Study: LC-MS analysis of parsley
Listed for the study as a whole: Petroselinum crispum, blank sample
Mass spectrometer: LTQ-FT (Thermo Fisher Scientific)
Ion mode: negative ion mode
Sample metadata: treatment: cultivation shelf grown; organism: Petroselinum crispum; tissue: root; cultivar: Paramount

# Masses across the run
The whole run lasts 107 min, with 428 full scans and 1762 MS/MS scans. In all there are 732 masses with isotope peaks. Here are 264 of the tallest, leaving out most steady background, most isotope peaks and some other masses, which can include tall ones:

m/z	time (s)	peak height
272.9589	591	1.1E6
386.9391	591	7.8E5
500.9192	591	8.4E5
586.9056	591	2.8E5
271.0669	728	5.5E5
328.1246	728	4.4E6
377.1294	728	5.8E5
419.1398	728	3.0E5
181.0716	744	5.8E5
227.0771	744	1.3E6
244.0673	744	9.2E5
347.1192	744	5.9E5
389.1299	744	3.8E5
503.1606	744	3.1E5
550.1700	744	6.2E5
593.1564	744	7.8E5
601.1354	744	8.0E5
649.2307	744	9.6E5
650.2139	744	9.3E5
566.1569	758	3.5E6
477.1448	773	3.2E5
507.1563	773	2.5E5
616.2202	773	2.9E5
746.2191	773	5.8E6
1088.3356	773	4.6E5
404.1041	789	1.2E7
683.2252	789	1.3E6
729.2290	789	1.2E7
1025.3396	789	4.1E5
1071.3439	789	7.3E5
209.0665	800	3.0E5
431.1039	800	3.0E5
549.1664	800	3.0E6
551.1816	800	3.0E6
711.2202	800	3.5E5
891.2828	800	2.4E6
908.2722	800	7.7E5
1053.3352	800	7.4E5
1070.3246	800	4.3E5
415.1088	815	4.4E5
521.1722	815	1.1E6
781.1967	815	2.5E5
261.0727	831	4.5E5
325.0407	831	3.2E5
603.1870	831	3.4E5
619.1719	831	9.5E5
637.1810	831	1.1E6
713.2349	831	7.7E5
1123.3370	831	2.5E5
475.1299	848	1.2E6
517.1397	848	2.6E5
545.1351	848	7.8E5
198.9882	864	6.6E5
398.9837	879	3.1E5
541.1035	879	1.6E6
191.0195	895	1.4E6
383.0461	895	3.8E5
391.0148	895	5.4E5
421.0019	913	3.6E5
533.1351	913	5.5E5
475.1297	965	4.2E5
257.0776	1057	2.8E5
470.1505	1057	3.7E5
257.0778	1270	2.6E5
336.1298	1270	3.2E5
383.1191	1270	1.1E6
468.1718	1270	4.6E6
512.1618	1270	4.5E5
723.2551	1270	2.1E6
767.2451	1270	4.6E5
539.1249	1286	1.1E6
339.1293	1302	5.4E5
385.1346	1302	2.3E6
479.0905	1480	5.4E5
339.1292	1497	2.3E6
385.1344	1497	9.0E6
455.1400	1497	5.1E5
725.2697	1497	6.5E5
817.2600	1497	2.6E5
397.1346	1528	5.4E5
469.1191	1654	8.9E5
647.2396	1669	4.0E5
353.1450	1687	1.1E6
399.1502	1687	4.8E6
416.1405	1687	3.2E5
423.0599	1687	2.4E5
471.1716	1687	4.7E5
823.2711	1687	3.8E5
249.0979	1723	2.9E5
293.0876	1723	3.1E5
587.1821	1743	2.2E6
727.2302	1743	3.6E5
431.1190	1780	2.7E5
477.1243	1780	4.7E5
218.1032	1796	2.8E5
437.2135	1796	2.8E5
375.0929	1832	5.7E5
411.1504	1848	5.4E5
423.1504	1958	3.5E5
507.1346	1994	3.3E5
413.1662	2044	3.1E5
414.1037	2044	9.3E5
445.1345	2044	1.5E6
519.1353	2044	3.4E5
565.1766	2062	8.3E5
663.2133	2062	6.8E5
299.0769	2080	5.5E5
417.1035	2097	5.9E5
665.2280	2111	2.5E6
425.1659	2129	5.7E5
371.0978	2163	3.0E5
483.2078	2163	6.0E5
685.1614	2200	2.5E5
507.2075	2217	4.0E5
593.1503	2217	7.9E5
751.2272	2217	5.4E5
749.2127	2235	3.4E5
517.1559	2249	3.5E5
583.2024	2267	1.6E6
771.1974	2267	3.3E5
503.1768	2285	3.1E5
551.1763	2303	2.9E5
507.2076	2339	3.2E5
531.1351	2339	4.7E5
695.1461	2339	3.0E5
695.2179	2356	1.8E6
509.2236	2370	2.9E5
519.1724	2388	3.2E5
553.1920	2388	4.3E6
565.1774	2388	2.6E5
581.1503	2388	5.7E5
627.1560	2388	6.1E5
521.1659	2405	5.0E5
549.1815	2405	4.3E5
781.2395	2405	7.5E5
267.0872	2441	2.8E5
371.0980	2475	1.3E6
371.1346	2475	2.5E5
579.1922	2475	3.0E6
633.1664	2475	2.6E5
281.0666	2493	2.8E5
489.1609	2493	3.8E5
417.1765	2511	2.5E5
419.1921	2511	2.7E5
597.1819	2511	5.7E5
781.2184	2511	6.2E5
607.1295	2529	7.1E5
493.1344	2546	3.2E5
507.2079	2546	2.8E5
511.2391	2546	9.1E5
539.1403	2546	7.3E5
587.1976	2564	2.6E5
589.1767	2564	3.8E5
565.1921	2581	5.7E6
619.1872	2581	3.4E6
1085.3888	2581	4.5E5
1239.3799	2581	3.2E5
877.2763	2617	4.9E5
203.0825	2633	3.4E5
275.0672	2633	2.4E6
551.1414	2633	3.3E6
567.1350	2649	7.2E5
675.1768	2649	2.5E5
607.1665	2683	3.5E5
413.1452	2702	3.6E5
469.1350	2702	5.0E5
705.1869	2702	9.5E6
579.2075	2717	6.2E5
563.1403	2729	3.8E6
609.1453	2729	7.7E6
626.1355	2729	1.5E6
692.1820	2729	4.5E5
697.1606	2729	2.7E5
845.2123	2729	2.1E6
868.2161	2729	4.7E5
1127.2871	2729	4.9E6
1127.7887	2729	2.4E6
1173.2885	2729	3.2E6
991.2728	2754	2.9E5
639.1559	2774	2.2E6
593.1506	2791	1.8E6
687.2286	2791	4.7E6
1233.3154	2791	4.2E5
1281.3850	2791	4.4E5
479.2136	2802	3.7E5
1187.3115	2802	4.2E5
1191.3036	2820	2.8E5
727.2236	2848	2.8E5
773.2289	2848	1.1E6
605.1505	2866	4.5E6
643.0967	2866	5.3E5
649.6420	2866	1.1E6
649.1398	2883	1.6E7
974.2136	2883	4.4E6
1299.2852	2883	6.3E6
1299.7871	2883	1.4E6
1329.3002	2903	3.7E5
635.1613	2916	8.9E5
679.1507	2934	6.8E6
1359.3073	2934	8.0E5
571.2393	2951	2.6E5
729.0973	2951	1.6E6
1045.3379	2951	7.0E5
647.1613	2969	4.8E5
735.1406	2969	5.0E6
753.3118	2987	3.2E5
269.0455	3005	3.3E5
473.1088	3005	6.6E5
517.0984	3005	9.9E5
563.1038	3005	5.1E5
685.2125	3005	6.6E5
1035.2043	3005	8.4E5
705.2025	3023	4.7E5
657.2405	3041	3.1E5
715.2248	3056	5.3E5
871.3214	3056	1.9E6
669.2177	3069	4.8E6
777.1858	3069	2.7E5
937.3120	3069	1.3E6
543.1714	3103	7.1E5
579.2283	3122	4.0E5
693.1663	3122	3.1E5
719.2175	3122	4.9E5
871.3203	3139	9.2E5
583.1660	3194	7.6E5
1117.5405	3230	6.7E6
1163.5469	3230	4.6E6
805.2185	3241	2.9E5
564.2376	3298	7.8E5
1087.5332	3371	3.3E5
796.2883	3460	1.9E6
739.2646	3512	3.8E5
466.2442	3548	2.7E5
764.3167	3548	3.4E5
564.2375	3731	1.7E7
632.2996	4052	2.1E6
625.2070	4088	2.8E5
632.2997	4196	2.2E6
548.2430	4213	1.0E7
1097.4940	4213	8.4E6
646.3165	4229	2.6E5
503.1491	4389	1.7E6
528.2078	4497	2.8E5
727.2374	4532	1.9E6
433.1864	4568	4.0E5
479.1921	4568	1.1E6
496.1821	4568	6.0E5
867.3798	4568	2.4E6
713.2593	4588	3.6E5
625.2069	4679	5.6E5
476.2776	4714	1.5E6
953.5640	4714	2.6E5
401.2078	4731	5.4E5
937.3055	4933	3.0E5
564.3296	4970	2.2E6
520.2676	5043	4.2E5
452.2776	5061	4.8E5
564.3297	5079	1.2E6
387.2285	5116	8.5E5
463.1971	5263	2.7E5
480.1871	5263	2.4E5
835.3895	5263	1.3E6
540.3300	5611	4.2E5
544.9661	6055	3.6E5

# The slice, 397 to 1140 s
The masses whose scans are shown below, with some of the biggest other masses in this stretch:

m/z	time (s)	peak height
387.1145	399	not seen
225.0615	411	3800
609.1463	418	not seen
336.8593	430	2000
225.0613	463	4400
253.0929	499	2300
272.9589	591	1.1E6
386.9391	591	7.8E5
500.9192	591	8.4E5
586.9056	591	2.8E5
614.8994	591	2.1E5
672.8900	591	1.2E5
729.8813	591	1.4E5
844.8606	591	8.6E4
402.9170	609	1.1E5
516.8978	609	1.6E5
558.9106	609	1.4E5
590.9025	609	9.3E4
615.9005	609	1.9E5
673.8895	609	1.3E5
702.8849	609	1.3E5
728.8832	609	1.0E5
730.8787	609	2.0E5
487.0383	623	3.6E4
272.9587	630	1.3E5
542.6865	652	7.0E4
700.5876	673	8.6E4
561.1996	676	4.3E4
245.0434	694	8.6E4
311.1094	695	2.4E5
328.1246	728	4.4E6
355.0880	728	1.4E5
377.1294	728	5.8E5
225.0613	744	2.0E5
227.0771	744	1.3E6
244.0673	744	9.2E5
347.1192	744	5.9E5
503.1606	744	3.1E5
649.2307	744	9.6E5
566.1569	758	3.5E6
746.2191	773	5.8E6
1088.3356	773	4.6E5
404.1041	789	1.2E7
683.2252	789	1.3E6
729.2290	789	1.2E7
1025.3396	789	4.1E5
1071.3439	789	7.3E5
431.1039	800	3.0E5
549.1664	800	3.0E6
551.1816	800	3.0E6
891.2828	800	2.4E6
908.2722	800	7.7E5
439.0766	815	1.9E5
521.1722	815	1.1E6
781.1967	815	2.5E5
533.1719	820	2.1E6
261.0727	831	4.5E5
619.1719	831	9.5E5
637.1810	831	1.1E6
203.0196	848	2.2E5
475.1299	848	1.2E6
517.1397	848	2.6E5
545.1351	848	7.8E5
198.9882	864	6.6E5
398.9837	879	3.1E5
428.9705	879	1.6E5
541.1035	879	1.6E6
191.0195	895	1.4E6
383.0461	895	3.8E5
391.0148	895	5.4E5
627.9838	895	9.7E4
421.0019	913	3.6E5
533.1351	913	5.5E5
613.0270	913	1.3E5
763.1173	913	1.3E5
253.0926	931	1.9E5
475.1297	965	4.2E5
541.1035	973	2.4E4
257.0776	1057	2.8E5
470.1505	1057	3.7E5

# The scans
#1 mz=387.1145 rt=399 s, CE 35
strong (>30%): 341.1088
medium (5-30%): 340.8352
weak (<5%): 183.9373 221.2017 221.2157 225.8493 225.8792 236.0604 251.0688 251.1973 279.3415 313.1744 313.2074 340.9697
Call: Tentative composition C13H23O13-.
Peak formulas, by exact mass: m/z 341.1088 C12H21O11- loss of CH2O2

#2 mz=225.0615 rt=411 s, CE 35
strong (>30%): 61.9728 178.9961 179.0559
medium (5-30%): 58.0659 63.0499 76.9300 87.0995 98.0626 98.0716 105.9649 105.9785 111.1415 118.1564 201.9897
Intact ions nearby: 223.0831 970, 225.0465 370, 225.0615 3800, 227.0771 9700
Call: Tentative composition C7H13O8-. Much of the strong signal is not assigned to this ion.

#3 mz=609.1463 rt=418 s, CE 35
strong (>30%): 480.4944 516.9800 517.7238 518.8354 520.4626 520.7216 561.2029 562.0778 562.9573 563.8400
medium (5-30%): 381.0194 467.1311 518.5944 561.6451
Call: Composition C27H29O16-; not identified further. Much of the strong signal is not assigned to this ion.

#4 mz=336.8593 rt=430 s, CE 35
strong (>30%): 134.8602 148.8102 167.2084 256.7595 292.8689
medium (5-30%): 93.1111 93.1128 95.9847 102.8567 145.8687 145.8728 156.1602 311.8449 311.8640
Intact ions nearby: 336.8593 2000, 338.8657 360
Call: Likely inorganic or metal-containing ion.

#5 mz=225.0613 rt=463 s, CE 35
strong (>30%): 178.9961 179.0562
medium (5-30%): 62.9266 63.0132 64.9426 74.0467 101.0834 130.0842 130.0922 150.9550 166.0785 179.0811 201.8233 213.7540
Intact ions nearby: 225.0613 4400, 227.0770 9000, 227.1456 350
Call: Composition C7H13O8-; not identified further. Much of the strong signal is not assigned to this ion.

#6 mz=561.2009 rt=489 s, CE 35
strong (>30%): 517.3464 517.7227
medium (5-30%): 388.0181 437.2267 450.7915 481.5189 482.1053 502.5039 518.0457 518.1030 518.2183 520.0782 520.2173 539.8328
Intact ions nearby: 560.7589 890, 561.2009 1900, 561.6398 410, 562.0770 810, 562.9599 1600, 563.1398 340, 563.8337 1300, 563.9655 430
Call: Formula: undetermined. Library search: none.

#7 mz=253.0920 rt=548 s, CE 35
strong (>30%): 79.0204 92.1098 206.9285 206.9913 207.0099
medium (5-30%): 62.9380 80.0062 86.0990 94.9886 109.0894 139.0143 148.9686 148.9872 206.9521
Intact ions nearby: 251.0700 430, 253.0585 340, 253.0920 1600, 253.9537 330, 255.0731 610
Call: Formula: undetermined. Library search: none.

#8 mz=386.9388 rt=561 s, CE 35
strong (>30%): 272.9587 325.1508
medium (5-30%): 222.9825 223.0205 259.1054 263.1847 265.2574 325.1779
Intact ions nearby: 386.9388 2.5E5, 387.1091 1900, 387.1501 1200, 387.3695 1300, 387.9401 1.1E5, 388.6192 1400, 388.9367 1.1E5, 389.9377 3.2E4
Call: Likely inorganic or metal-containing ion. This scan alone may not settle the call.

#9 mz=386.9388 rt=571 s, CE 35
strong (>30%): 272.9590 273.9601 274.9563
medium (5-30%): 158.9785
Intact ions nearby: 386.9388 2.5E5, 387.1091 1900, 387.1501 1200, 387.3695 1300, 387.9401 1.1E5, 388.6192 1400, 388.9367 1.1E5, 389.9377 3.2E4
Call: Likely inorganic or metal-containing ion.

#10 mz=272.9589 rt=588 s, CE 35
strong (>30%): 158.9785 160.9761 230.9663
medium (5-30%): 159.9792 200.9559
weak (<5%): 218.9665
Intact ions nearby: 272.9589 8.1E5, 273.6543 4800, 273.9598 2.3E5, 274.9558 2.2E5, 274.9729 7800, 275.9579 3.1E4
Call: Likely inorganic or metal-containing ion.

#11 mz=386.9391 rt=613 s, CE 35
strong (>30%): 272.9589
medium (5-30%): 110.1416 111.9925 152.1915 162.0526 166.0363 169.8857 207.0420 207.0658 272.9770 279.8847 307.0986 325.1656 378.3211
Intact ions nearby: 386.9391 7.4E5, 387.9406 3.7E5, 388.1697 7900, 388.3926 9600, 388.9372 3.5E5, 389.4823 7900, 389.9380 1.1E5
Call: Likely inorganic or metal-containing ion. This scan alone may not settle the call.

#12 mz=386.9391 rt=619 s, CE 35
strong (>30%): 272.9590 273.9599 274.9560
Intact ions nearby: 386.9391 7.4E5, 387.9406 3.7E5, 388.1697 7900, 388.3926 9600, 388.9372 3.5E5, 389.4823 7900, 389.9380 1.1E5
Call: Likely inorganic or metal-containing ion.

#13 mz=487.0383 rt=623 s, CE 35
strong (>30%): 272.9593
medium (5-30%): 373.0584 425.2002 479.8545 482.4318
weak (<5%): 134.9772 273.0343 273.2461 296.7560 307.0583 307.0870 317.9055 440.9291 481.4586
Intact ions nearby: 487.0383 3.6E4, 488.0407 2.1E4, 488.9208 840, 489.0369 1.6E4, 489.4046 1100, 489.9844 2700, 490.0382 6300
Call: Formula: undetermined. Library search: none.

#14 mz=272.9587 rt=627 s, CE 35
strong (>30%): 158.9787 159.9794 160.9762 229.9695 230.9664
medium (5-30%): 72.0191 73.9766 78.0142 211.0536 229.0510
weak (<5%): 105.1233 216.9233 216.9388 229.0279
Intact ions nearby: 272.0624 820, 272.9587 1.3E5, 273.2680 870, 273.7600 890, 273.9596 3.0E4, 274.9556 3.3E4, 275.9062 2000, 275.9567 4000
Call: Likely inorganic or metal-containing ion.

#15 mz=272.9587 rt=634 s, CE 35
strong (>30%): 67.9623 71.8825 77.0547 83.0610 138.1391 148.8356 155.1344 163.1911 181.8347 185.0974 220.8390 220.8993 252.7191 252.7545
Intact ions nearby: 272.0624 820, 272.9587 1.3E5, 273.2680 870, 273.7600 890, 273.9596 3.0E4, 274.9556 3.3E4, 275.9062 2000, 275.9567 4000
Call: Likely inorganic or metal-containing ion. This scan alone may not settle the call.

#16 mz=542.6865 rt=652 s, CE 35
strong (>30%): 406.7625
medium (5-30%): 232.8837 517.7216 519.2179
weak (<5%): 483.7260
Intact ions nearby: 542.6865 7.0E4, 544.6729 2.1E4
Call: Likely inorganic or metal-containing ion.

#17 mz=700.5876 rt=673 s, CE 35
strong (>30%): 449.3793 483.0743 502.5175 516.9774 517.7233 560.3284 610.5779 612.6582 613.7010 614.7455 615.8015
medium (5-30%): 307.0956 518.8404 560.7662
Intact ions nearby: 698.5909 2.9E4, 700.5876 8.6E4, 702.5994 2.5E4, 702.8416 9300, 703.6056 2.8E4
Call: Tentative composition C44H78NO5-. Much of the strong signal is not assigned to this ion.

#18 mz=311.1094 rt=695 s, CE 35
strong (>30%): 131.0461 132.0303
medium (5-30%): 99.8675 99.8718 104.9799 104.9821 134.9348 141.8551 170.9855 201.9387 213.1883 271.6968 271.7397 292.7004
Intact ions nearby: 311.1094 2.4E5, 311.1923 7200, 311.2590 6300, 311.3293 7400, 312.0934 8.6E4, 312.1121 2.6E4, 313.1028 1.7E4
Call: Mass differences fit C6H12O6 to 131.0461. Formula: undetermined. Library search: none.

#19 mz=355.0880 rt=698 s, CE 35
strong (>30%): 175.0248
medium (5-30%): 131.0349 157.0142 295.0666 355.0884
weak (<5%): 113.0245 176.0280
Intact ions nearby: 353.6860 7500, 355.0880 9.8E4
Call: Ion C12H19O12-, likely [M-H]- of C12H20O12; structure open.
Peak formulas, by exact mass: m/z 131.0349 C5H7O4- | m/z 157.0142 C6H5O5- | m/z 175.0248 C6H7O6- | m/z 295.0666 C10H15O10- loss of C2H4O2 | m/z 355.0884 C12H19O12- precursor

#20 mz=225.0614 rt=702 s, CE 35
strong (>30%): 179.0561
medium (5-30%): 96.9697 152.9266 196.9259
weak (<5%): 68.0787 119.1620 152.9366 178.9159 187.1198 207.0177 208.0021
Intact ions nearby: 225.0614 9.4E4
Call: Composition C7H13O8-; not identified further.
Peak formulas, by exact mass: m/z 179.0561 C6H11O6- loss of CH2O2

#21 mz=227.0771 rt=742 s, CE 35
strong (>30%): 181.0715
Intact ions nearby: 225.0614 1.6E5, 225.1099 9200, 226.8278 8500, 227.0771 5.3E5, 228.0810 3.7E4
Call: Tentative composition C7H15O8-. This ion alone may not settle the call.
Peak formulas, by exact mass: m/z 181.0715 C6H13O6- loss of CH2O2

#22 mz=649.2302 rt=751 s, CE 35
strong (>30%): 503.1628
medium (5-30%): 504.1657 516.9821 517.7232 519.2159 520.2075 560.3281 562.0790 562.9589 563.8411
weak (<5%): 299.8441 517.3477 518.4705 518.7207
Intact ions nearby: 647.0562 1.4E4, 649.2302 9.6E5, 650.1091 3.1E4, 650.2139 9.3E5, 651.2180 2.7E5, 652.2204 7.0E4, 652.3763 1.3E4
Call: Candidate ion formulas, none certain: C36H33N4O8-, score 0.10. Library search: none.

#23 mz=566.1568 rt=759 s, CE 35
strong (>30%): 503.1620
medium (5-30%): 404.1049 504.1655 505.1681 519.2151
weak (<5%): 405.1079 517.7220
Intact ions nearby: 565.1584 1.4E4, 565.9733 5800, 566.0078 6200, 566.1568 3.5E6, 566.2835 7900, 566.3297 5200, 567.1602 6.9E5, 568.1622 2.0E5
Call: Mass differences fit C6H10O5 to 404.1049. Candidate ion formulas, none certain: C29H29NO9P-, score 0.26. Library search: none.

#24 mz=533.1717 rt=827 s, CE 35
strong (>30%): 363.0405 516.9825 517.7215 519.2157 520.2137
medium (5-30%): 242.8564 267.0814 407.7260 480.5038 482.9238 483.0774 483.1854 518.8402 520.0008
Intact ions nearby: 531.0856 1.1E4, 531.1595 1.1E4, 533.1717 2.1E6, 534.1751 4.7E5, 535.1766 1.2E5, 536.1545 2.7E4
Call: Tentative composition C19H33O17-. Much of the strong signal is not assigned to this ion.

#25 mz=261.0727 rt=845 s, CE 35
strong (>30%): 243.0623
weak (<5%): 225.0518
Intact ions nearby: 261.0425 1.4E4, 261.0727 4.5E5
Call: Composition C9H13N2O7-; not identified further.
Peak formulas, by exact mass: m/z 225.0518 C9H9N2O5- loss of 2 H2O | m/z 243.0623 C9H11N2O6- loss of H2O
Ranked candidates for C9H14N2O7 [M-H]-: NC(CCC(=O)O)C(=O)NC(CC(=O)O)C(=O)O: 0.05 | Asp-Glu, NC(CC(=O)O)C(=O)NC(CCC(=O)O)C(=O)O: 0.05 | Glutamylaspartate, NC(CCC(=O)NC(CC(=O)O)C(=O)O)C(=O)O: 0.05 | something else: 0.85

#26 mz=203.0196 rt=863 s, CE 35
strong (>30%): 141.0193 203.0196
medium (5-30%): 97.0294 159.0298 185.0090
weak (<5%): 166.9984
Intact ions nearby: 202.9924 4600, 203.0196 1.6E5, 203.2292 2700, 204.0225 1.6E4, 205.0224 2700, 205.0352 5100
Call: Ion C7H7O7-, likely [M-H]- of C7H8O7; structure open.
Peak formulas, by exact mass: m/z 97.0294 C5H5O2- | m/z 141.0193 C6H5O4- loss of CH2O3 | m/z 159.0298 C6H7O5- loss of CO2 | m/z 185.0090 C7H5O6- loss of H2O | m/z 203.0196 C7H7O7- precursor

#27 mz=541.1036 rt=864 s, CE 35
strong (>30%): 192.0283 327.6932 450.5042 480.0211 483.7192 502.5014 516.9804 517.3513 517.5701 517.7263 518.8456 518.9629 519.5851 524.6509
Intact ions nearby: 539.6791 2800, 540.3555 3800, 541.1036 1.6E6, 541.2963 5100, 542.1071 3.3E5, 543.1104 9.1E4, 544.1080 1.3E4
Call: Likely inorganic or metal-containing ion.

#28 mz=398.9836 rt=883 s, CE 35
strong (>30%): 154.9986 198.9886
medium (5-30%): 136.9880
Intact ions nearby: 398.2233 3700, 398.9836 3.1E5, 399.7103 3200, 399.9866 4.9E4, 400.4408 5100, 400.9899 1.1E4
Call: The ion at 198.9886 would be the monomer if this is a proton-bound dimer. Candidate ion formulas, none certain: C9H12N4O8PS2-, score 0.15. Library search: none.

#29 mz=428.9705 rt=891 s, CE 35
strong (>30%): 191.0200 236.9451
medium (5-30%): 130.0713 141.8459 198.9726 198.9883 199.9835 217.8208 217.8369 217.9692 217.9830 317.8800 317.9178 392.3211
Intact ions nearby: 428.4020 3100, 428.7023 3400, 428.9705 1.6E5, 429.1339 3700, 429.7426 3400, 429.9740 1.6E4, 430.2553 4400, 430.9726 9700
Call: Tentative composition C14H9N2O10S2-.

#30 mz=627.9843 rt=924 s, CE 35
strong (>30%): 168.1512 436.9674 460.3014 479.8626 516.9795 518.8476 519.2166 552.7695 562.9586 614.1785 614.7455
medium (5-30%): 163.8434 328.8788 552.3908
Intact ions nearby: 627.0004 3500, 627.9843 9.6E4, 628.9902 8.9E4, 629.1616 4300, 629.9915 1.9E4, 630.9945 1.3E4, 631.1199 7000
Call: Likely inorganic or metal-containing ion.

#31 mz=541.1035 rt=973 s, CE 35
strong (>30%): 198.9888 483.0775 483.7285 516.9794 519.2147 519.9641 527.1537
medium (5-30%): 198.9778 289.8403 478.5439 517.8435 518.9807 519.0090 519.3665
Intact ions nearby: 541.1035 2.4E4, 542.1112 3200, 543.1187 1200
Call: Likely inorganic or metal-containing ion.

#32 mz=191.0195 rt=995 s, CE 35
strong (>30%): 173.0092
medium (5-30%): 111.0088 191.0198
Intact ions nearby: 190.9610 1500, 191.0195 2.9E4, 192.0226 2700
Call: Composition C6H7O7-; not identified further.
Peak formulas, by exact mass: m/z 111.0088 C5H3O3- loss of CH4O4 | m/z 173.0092 C6H5O6- loss of H2O | m/z 191.0198 C6H7O7- precursor
Ranked candidates for C6H8O7 [M-H]-: Citric acid, O=C(O)CC(O)(CC(=O)O)C(=O)O: 0.07 | Isocitric acid, O=C(O)CC(C(=O)O)C(O)C(=O)O: 0.07 | Glucaro-1,4-lactone, O=C1OC(C(O)C(=O)O)C(O)C1O: 0.06 | something else: 0.80

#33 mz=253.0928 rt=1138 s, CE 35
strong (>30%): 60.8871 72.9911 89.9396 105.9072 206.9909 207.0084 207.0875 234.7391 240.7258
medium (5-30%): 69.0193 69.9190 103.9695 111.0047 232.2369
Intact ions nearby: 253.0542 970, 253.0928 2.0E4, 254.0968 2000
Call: Tentative composition C9H17O8-. Much of the strong signal is not assigned to this ion.

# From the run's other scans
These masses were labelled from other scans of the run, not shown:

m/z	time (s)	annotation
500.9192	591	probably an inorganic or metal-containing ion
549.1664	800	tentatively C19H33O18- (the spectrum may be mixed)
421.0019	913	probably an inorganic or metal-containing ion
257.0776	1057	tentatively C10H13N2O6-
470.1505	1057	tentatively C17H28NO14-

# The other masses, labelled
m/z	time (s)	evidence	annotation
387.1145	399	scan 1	tentatively C13H23O13- (not in the survey scan, so doubtful)
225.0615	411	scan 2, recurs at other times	tentatively C7H13O8- (the spectrum may be mixed) (perhaps background, or a peak's tail)
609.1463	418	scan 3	probably C27H29O16- (the spectrum may be mixed) (not in the survey scan, so doubtful)
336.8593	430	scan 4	probably an inorganic or metal-containing ion
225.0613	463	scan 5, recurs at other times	probably C7H13O8- (the spectrum may be mixed) (perhaps background, or a peak's tail)
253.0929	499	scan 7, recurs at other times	not assigned (perhaps background, or a peak's tail)
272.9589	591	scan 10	probably an inorganic or metal-containing ion
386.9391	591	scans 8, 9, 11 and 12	probably an inorganic or metal-containing ion
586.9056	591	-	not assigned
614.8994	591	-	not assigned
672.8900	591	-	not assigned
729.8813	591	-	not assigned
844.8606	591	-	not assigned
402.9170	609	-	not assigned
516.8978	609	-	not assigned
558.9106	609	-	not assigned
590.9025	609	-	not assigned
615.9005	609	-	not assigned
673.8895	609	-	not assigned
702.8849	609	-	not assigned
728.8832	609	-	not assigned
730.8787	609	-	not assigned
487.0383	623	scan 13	not assigned
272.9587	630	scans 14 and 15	probably an inorganic or metal-containing ion
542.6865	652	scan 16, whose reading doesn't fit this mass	not assigned
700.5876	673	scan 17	tentatively C44H78NO5- (the spectrum may be mixed)
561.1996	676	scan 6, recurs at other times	not assigned (perhaps background, or a peak's tail)
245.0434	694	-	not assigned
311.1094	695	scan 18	not assigned
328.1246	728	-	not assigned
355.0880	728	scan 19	probably C12H20O12 [M-H]-
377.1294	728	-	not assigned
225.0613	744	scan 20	C7H13O8-
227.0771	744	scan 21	tentatively C7H15O8-
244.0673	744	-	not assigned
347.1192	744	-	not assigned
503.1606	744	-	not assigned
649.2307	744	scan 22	not assigned
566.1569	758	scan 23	not assigned
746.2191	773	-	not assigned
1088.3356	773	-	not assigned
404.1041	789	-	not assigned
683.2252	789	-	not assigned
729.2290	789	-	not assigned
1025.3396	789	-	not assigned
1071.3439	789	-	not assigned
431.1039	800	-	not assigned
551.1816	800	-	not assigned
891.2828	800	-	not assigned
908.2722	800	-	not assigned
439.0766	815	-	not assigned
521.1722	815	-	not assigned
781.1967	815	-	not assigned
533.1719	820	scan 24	tentatively C19H33O17- (the spectrum may be mixed)
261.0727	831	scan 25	C9H13N2O7-
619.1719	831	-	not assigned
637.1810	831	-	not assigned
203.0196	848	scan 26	probably C7H8O7 [M-H]-
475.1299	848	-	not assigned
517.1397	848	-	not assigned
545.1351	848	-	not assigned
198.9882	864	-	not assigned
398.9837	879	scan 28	not assigned
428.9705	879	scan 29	tentatively C14H9N2O10S2-
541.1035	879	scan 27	probably an inorganic or metal-containing ion
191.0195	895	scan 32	C6H7O7-
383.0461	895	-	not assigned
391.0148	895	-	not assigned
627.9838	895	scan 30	probably an inorganic or metal-containing ion
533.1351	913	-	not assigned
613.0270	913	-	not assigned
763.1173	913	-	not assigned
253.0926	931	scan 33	tentatively C9H17O8- (the spectrum may be mixed)
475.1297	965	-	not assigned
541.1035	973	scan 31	probably an inorganic or metal-containing ion